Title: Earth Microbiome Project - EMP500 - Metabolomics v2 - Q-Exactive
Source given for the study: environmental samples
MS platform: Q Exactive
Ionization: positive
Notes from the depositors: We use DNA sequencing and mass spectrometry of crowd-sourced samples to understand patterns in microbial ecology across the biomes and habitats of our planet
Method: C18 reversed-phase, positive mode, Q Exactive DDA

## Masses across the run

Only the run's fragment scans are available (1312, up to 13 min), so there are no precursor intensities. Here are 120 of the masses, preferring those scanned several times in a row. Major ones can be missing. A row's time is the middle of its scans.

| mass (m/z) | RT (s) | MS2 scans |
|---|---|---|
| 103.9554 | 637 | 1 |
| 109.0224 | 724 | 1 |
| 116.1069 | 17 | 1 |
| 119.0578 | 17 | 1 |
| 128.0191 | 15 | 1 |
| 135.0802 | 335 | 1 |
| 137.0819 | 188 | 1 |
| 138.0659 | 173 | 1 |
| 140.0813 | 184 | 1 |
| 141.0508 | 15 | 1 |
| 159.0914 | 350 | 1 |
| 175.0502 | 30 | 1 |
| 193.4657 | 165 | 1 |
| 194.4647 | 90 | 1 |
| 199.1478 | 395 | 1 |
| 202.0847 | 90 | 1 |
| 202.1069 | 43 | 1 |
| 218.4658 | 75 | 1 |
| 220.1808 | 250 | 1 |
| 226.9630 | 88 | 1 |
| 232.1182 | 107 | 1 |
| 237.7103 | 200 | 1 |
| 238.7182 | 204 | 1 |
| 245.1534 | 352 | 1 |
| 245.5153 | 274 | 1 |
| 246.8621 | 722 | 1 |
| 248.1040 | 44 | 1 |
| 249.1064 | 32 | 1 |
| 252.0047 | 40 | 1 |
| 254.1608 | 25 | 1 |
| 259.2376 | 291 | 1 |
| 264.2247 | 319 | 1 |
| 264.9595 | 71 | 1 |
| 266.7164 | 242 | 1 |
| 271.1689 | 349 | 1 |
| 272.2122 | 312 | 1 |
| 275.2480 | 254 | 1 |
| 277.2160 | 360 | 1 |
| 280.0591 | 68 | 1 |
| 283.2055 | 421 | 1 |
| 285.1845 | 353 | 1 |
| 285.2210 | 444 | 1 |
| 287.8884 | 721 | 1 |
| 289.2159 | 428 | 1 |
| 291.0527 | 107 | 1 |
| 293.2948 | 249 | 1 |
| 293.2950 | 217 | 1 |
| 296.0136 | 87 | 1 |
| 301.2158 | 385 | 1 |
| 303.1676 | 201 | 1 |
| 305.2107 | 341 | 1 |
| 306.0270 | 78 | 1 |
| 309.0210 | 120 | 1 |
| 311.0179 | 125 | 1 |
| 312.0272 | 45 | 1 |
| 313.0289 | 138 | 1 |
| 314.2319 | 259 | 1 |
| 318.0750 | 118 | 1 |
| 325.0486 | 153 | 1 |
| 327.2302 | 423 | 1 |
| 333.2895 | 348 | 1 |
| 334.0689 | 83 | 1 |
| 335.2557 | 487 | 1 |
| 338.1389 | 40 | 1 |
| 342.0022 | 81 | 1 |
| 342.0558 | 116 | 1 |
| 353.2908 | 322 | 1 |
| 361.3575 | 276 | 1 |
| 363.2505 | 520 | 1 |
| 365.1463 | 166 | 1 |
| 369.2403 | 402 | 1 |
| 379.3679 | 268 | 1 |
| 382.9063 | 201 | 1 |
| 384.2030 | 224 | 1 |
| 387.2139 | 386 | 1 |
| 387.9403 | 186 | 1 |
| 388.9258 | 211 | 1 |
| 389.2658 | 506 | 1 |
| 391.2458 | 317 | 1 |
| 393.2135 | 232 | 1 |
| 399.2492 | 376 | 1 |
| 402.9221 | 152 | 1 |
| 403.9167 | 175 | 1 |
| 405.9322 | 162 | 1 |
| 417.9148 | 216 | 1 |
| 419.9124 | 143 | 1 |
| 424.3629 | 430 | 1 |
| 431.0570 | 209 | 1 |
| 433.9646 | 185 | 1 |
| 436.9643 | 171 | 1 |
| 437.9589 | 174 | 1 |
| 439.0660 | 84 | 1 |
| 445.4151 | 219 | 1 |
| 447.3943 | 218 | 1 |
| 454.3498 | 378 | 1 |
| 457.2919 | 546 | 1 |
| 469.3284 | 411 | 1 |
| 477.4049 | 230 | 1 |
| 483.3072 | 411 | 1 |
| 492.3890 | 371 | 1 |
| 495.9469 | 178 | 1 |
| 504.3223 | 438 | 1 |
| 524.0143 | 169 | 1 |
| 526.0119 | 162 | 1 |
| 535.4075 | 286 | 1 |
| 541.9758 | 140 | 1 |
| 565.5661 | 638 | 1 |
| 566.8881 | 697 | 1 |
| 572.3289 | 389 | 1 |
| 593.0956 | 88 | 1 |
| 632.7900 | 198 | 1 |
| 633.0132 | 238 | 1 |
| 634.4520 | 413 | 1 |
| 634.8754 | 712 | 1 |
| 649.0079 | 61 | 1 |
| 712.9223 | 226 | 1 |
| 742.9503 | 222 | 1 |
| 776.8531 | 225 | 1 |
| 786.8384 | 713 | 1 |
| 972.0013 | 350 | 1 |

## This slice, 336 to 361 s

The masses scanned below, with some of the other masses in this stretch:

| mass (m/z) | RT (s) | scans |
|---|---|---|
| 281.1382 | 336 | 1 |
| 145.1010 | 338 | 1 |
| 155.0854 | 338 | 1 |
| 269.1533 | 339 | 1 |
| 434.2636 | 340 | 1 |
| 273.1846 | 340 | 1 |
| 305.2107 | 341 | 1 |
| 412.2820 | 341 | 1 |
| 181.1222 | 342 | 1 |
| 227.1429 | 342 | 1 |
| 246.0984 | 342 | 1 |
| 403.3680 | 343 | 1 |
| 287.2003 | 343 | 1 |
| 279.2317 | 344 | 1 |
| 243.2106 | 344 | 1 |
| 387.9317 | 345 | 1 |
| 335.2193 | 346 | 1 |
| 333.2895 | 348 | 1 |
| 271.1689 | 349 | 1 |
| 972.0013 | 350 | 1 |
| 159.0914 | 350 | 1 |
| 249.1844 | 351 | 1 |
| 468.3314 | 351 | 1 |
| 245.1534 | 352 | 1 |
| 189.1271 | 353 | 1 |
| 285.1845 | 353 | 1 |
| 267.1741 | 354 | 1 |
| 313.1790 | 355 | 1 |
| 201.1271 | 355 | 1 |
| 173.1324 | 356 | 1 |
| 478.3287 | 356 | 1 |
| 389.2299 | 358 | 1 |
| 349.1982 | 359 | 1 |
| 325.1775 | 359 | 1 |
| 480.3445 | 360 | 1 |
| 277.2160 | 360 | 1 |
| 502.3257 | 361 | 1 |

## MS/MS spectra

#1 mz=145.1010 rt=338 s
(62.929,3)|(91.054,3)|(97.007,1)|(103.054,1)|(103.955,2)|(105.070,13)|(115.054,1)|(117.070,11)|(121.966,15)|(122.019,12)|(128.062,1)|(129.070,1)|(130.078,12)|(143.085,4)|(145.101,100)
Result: Ion C11H13+, likely [M+H-H2O]+ of C11H14O; structure open. A better scan would help confirm this. Estimated probability 0.73.
Annotated peaks: 145.101: precursor; 130.078: C10H10+•; 129.070: C10H9+ loss of CH4; 117.070: C9H9+ loss of C2H4; 115.054: C9H7+ loss of C2H6; 105.070: C8H9+ loss of C3H4; 91.054: C7H7+ loss of C4H6

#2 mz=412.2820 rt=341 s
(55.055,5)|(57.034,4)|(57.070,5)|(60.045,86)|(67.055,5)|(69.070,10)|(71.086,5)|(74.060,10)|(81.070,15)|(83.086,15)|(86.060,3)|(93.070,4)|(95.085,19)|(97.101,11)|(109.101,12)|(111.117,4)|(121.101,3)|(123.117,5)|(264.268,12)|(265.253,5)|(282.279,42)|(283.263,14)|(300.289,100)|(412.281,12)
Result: Formula candidates: C19H43NO6P+ 0.70. The first would be C19H42NO6P as [M+H]+. Under C19H43NO6P+: assigned ions: 300.289 C18H38NO2+, 283.263 C18H35O2+, 282.279 C18H36NO+, 265.253 C18H33O+, 264.268 C18H34N+, 123.117 C9H15+, 111.117 C8H15+, 109.101 C8H13+, 97.101 C7H13+, 95.085 C7H11+, 83.086 C6H11+, 81.070 C6H9+, 74.060 C3H8NO+, 71.086 C5H11+, 69.070 C5H9+, 67.055 C5H7+, 60.045 C2H6NO+, 57.070 C4H9+, 55.055 C4H7+.

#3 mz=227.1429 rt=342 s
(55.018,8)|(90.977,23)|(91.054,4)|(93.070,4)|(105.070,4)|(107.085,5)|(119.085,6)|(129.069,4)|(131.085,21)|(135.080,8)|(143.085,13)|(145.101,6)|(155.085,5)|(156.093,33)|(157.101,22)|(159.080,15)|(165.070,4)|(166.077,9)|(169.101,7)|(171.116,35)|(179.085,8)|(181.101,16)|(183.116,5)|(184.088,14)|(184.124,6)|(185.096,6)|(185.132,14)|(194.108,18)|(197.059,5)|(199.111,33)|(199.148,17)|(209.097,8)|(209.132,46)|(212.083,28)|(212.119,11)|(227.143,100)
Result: Ion formula C16H19O+; adduct and structure open. Estimated probability 1.00.
Annotated peaks: 227.143: precursor; 212.119: C15H16O+•; 209.132: C16H17+ loss of H2O; 199.148: C15H19+ loss of CO; 199.111: C14H15O+ loss of C2H4; 194.108: C15H14+•; 185.132: C14H17+ loss of C2H2O; 185.096: C13H13O+ loss of C3H6; 184.124: C14H16+•; 184.088: C13H12O+•; 183.116: C14H15+ loss of C2H4O; 181.101: C14H13+ loss of C2H6O; 179.085: C14H11+; 171.116: C13H15+ loss of C3H4O; 169.101: C13H13+ loss of C3H6O; 166.077: C13H10+•; 165.070: C13H9+; 159.080: C11H11O+ loss of C5H8; 157.101: C12H13+ loss of C4H6O; 156.093: C12H12+•; 155.085: C12H11+ loss of C4H8O; 145.101: C11H13+ loss of C5H6O; 143.085: C11H11+ loss of C5H8O; 135.080: C9H11O+ loss of C7H8; 131.085: C10H11+ loss of C6H8O; 129.069: C10H9+ loss of C6H10O; 119.085: C9H11+; 107.085: C8H11+; 105.070: C8H9+; 93.070: C7H9+; 91.054: C7H7+; 55.018: C3H3O+

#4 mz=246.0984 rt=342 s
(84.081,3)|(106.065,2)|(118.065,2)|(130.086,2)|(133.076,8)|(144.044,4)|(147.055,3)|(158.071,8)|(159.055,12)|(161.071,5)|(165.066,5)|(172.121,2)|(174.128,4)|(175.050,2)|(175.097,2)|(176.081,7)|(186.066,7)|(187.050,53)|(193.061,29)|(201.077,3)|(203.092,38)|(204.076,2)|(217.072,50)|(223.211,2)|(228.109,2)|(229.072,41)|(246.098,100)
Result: [M+H]+ of C11H11N5O2; best candidate, uncertain: N=C1NC(=O)C(=C2CCNC(=O)c3[nH]ccc32)N1. Estimated probability 0.59.
Annotated peaks: 246.098: precursor; 229.072: C11H9N4O2+ loss of NH3; 217.072: C10H9N4O2+ loss of CH3N; 204.076: C10H10N3O2+ loss of CH2N2; 203.092: C10H11N4O+ loss of HNCO; 201.077: C10H9N4O+ loss of CH3NO; 187.050: C10H7N2O2+ loss of CH5N3; 186.066: C10H8N3O+ loss of CH4N2O; 176.081: C9H10N3O+ loss of C2H2N2O; 175.097: C9H11N4+ loss of C2HNO2; 175.050: C9H7N2O2+ loss of C2H5N3; 165.066: C8H9N2O2+ loss of C3H3N3; 161.071: C9H9N2O+ loss of C2H3N3O; 159.055: C9H7N2O+ loss of C2H5N3O; 158.071: C9H8N3+ loss of C2H4N2O2; 147.055: C8H7N2O+ loss of C3H5N3O; 144.044: C9H6NO+; 133.076: C8H9N2+; 118.065: C8H8N+
Structure candidates for C11H11N5O2 [M+H]+, most likely first: N=C1NC(=O)C(=C2CCNC(=O)c3[nH]ccc32)N1, p=59%; NC1=NC(=C2CNC(=O)c3[nH]ccc3C2)C(=O)N1, p=6%; none of these, p=35%

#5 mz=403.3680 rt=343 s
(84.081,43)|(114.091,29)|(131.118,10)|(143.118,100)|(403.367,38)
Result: Ion C26H47N2O+, likely [M+H]+ of C26H46N2O; structure open. Estimated probability 0.97. Likely class: Prenol lipids.
Annotated peaks: 403.367: precursor; 143.118: C7H15N2O+; 131.118: C6H15N2O+; 114.091: C6H12NO+; 84.081: C5H10N+
Structure candidates for C26H46N2O [M+H]+, most likely first: CC(=O)NCCCCNCC=C(C)CCC=C(C)CCC=C(C)CCC=C(C)C (in silico), p=10%; C=C1CCC2C(C)(C)CCCC2(C)C1CCC(C)=CCNCCCCNC(C)=O (in silico), p=3%; none of these, p=87%

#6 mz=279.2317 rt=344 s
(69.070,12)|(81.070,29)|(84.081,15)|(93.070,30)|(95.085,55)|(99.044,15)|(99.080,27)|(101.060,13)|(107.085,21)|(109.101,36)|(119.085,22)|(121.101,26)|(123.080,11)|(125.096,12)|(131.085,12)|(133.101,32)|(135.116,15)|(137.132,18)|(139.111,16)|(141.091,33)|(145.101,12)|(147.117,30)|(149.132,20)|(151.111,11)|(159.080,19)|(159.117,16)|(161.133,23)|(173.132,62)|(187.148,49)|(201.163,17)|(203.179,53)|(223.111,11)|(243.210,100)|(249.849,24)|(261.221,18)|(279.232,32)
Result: Precursor loses H2O to 261.221, 2 H2O to 243.210. By mass alone: 161.133 C12H17+, 151.111 C10H15O+, 149.132 C11H17+, 147.117 C11H15+, 141.091 C8H13O2+, 139.111 C9H15O+, 137.132 C10H17+, 135.116 C10H15+, 133.101 C10H13+, 125.096 C8H13O+, 123.080 C8H11O+, 121.101 C9H13+, 119.085 C9H11+, 109.101 C8H13+, 107.085 C8H11+, 101.060 C5H9O2+, 99.080 C6H11O+, 99.044 C5H7O2+, 95.085 C7H11+, 93.070 C7H9+, 81.070 C6H9+, 69.070 C5H9+.

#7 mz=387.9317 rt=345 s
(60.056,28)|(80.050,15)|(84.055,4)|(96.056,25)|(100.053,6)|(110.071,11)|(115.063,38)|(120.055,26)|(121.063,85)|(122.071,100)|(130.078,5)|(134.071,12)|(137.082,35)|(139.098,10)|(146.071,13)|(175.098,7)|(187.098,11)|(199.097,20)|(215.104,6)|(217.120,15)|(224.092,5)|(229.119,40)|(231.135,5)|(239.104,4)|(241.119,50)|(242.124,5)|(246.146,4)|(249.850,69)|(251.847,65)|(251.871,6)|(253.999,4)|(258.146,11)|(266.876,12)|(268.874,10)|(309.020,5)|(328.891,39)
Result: By mass alone: 146.071 C8H8N3+, 139.098 C6H11N4+, 137.082 C6H9N4+, 134.071 C7H8N3+, 122.071 C6H8N3+, 120.055 C6H6N3+, 110.071 C5H8N3+, 96.056 C4H6N3+, 80.050 C5H6N+.

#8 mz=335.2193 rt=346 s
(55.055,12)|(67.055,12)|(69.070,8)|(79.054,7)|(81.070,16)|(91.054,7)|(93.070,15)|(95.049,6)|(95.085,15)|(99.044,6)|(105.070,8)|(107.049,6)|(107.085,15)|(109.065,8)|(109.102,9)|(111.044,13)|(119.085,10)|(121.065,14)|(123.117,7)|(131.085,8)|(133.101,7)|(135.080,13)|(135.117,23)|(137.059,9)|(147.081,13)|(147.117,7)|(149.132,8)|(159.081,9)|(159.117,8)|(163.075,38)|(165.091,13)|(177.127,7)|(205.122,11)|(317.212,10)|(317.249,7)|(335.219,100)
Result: Ion C18H32NaO4+, likely [M+Na]+ of C18H32O4; structure open. A better scan would help confirm this. Estimated probability 0.82.
Annotated peaks: 335.219: precursor; 177.127: C12H17O+; 165.091: C10H13O2+; 163.075: C10H11O2+; 159.117: C12H15+; 159.081: C11H11O+; 149.132: C11H17+; 147.117: C11H15+; 147.081: C10H11O+; 137.059: C8H9O2+; 135.117: C10H15+; 135.080: C9H11O+; 133.101: C10H13+; 131.085: C10H11+; 123.117: C9H15+; 121.065: C8H9O+; 119.085: C9H11+; 111.044: C6H7O2+; 109.102: C8H13+; 109.065: C7H9O+; 107.085: C8H11+; 107.049: C7H7O+; 105.070: C8H9+; 99.044: C5H7O2+; 95.085: C7H11+; 95.049: C6H7O+; 93.070: C7H9+; 91.054: C7H7+; 81.070: C6H9+; 79.054: C6H7+; 69.070: C5H9+; 67.055: C5H7+; 55.055: C4H7+

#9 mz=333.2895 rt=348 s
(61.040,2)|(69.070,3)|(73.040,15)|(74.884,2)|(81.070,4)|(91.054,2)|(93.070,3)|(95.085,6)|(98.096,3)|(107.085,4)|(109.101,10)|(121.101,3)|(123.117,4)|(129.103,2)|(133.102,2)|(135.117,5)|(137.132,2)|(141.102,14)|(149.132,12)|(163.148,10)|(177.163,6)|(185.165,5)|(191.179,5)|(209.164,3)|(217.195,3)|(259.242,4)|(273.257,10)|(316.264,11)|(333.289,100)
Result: Ion C21H37N2O+, likely [M+H]+ of C21H36N2O; structure open. Estimated probability 0.83. Likely class: Prenol lipids.
Annotated peaks: 333.289: precursor; 316.264: C21H34NO+ loss of NH3; 273.257: C20H33+ loss of CH4N2O; 259.242: C19H31+ loss of C2H6N2O; 217.195: C16H25+; 209.164: C12H21N2O+; 191.179: C14H23+; 185.165: C10H21N2O+; 177.163: C13H21+; 163.148: C12H19+; 149.132: C11H17+; 141.102: C7H13N2O+; 137.132: C10H17+; 135.117: C10H15+; 133.102: C10H13+; 129.103: C6H13N2O+; 123.117: C9H15+; 121.101: C9H13+; 109.101: C8H13+; 107.085: C8H11+; 98.096: C6H12N+; 95.085: C7H11+; 93.070: C7H9+; 91.054: C7H7+; 81.070: C6H9+; 73.040: C2H5N2O+; 69.070: C5H9+
Structure candidates for C21H36N2O [M+H]+, most likely first: 3,7,11,15-tetramethylhexadeca-2,6,10,14-tetraenylurea, CC(C)=CCCC(C)=CCCC(C)=CCCC(C)=CCNC(N)=O, p=21%; C=C1CCC2C(C)(C)CCCC2(C)C1CCC(C)=CCNC(N)=O (in silico), p=3%; none of these, p=76%

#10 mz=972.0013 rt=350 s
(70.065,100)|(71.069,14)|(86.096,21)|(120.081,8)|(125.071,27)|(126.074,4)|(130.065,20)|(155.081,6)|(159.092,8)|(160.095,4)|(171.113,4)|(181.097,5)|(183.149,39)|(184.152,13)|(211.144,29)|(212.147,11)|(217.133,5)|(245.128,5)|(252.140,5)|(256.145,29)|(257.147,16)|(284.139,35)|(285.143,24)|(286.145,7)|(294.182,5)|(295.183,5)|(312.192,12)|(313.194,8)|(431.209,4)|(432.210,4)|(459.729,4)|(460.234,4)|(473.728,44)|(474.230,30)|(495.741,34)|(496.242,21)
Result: By mass alone: 159.092 C10H11N2+, 155.081 C7H11N2O2+, 130.065 C9H8N+, 125.071 C6H9N2O+, 120.081 C8H10N+, 86.096 C5H12N+, 70.065 C4H8N+.

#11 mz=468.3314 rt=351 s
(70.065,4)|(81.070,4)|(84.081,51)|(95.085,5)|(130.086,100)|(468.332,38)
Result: Best ion formula, uncertain: C26H46NO6+. Estimated probability 0.53.
Annotated peaks: 468.332: precursor; 130.086: C6H12NO2+; 95.085: C7H11+; 84.081: C5H10N+; 70.065: C4H8N+

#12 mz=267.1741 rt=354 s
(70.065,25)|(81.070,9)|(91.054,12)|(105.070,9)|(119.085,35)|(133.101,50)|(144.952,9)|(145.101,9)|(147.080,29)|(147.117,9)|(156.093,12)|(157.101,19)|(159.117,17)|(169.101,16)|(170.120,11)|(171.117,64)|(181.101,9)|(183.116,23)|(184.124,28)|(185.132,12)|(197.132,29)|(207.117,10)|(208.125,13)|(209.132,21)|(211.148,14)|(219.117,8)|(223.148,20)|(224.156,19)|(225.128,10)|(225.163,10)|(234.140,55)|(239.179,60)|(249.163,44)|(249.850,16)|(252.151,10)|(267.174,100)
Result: Precursor loses H2O to 249.163, CO to 239.179, C2H2O to 225.163, C3H6 to 225.128. By mass alone: 171.117 C13H15+, 169.101 C13H13+, 159.117 C12H15+, 157.101 C12H13+, 147.117 C11H15+, 145.101 C11H13+, 133.101 C10H13+, 119.085 C9H11+, 105.070 C8H9+, 91.054 C7H7+, 81.070 C6H9+.

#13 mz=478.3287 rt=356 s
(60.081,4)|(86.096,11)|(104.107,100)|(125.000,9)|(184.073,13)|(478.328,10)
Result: Probably LPC O-16:2, C24H48NO6P, as [M+H]+. Estimated probability 0.80.
Annotated peaks: 478.328: precursor; 184.073: C5H15NO4P+; 125.000: C2H6O4P+; 104.107: C5H14NO+; 86.096: C5H12N+; 60.081: C3H10N+

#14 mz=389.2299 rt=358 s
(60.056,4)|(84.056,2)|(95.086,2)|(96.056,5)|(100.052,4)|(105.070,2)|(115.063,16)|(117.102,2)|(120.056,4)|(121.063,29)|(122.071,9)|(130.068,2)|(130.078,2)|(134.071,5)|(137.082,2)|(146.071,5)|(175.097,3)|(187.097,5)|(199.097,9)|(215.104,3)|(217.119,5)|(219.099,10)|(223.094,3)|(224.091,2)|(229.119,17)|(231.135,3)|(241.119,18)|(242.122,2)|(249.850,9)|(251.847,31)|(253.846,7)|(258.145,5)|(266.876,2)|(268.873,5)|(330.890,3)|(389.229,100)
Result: Ion formula C21H34NaO5+; adduct and structure open. This ion alone may not settle the call.

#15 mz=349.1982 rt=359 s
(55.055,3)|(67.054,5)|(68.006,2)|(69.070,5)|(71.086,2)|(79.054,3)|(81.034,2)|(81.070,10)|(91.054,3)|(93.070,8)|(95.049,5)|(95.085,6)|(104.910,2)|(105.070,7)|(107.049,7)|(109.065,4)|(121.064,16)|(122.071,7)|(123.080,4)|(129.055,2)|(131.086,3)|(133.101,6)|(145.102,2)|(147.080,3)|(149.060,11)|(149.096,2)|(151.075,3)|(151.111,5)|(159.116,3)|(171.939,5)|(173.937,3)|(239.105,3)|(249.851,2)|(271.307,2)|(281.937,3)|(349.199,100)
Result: Best ion formula, uncertain: C18H30NaO5+. This spectrum alone may not be enough to confirm it. Estimated probability 0.58.
Annotated peaks: 349.199: precursor; 159.116: C12H15+; 151.111: C10H15O+; 151.075: C9H11O2+; 149.096: C10H13O+; 149.060: C9H9O2+; 147.080: C10H11O+; 145.102: C11H13+; 133.101: C10H13+; 131.086: C10H11+; 129.055: C6H9O3+; 123.080: C8H11O+; 121.064: C8H9O+; 109.065: C7H9O+; 107.049: C7H7O+; 105.070: C8H9+; 95.085: C7H11+; 95.049: C6H7O+; 93.070: C7H9+; 91.054: C7H7+; 81.070: C6H9+; 81.034: C5H5O+; 79.054: C6H7+; 71.086: C5H11+; 69.070: C5H9+; 67.054: C5H7+; 55.055: C4H7+

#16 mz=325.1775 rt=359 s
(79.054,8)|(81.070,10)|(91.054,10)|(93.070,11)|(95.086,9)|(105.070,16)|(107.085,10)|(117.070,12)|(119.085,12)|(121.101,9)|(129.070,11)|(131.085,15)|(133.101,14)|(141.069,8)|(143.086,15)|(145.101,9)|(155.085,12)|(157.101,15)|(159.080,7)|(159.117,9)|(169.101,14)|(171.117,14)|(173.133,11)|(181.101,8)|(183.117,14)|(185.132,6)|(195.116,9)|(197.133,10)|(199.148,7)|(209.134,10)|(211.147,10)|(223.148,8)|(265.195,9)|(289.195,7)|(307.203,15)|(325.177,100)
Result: Best ion formula, uncertain: C19H26NaO3+. This ion alone may not settle the call. Estimated probability 0.87.
Annotated peaks: 325.177: precursor; 223.148: C17H19+; 211.147: C16H19+; 199.148: C15H19+; 197.133: C15H17+; 195.116: C15H15+; 185.132: C14H17+; 183.117: C14H15+; 181.101: C14H13+; 173.133: C13H17+; 171.117: C13H15+; 169.101: C13H13+; 159.117: C12H15+; 159.080: C11H11O+; 157.101: C12H13+; 155.085: C12H11+; 145.101: C11H13+; 143.086: C11H11+; 141.069: C11H9+; 133.101: C10H13+; 131.085: C10H11+; 129.070: C10H9+; 121.101: C9H13+; 119.085: C9H11+; 117.070: C9H9+; 107.085: C8H11+; 105.070: C8H9+; 95.086: C7H11+; 93.070: C7H9+; 91.054: C7H7+; 81.070: C6H9+; 79.054: C6H7+

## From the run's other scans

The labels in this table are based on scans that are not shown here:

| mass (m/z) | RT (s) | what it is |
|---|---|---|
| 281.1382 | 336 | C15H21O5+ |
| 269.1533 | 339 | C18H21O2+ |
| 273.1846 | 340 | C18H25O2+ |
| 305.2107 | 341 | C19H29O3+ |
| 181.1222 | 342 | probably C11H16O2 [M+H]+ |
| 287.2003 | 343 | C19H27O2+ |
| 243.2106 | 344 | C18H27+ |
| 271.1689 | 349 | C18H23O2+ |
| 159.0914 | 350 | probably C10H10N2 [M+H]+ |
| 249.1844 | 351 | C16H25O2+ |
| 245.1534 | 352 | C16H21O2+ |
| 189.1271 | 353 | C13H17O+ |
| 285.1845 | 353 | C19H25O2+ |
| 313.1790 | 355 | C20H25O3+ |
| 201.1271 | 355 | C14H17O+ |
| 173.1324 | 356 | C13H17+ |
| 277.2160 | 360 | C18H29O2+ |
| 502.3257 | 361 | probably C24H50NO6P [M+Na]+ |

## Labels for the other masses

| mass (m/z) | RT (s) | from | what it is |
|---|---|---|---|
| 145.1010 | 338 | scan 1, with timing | probably [M+H-2H2O]+ of the molecule that gives 181.1222 (C11H16O2) |
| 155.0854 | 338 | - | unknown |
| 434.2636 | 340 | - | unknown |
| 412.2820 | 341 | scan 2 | unknown |
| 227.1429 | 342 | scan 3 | C16H19O+ |
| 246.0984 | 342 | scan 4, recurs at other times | tentatively N=C1NC(=O)C(=C2CCNC(=O)c3[nH]ccc32)N1, C11H11N5O2 [M+H]+ (perhaps background, or a peak's tail) |
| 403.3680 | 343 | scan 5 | probably C26H46N2O [M+H]+ |
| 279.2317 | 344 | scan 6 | unknown |
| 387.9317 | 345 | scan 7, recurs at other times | unknown (perhaps background, or a peak's tail) |
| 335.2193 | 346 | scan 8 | probably C18H32O4 [M+Na]+ |
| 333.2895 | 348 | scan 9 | probably C21H36N2O [M+H]+ |
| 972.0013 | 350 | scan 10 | unknown |
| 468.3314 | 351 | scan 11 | tentatively C26H46NO6+ |
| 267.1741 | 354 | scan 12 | unknown |
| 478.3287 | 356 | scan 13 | likely LPC O-16:2, C24H48NO6P [M+H]+ |
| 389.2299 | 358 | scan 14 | probably C21H34NaO5+ |
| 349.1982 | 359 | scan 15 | tentatively C18H30NaO5+ |
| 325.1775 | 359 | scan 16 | tentatively C19H26NaO3+ |
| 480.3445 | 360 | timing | probably [M+H]+ of the molecule that gives 502.3257 (C24H50NO6P) |

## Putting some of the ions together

- At 342 s, 2 masses probably come from one molecule, C11H16O2: 181.1222 [M+H]+ and 145.1010 [M+H-2H2O]+.
- At 361 s, 2 masses probably come from one molecule, C24H50NO6P: 502.3257 [M+Na]+ and 480.3445 [M+H]+.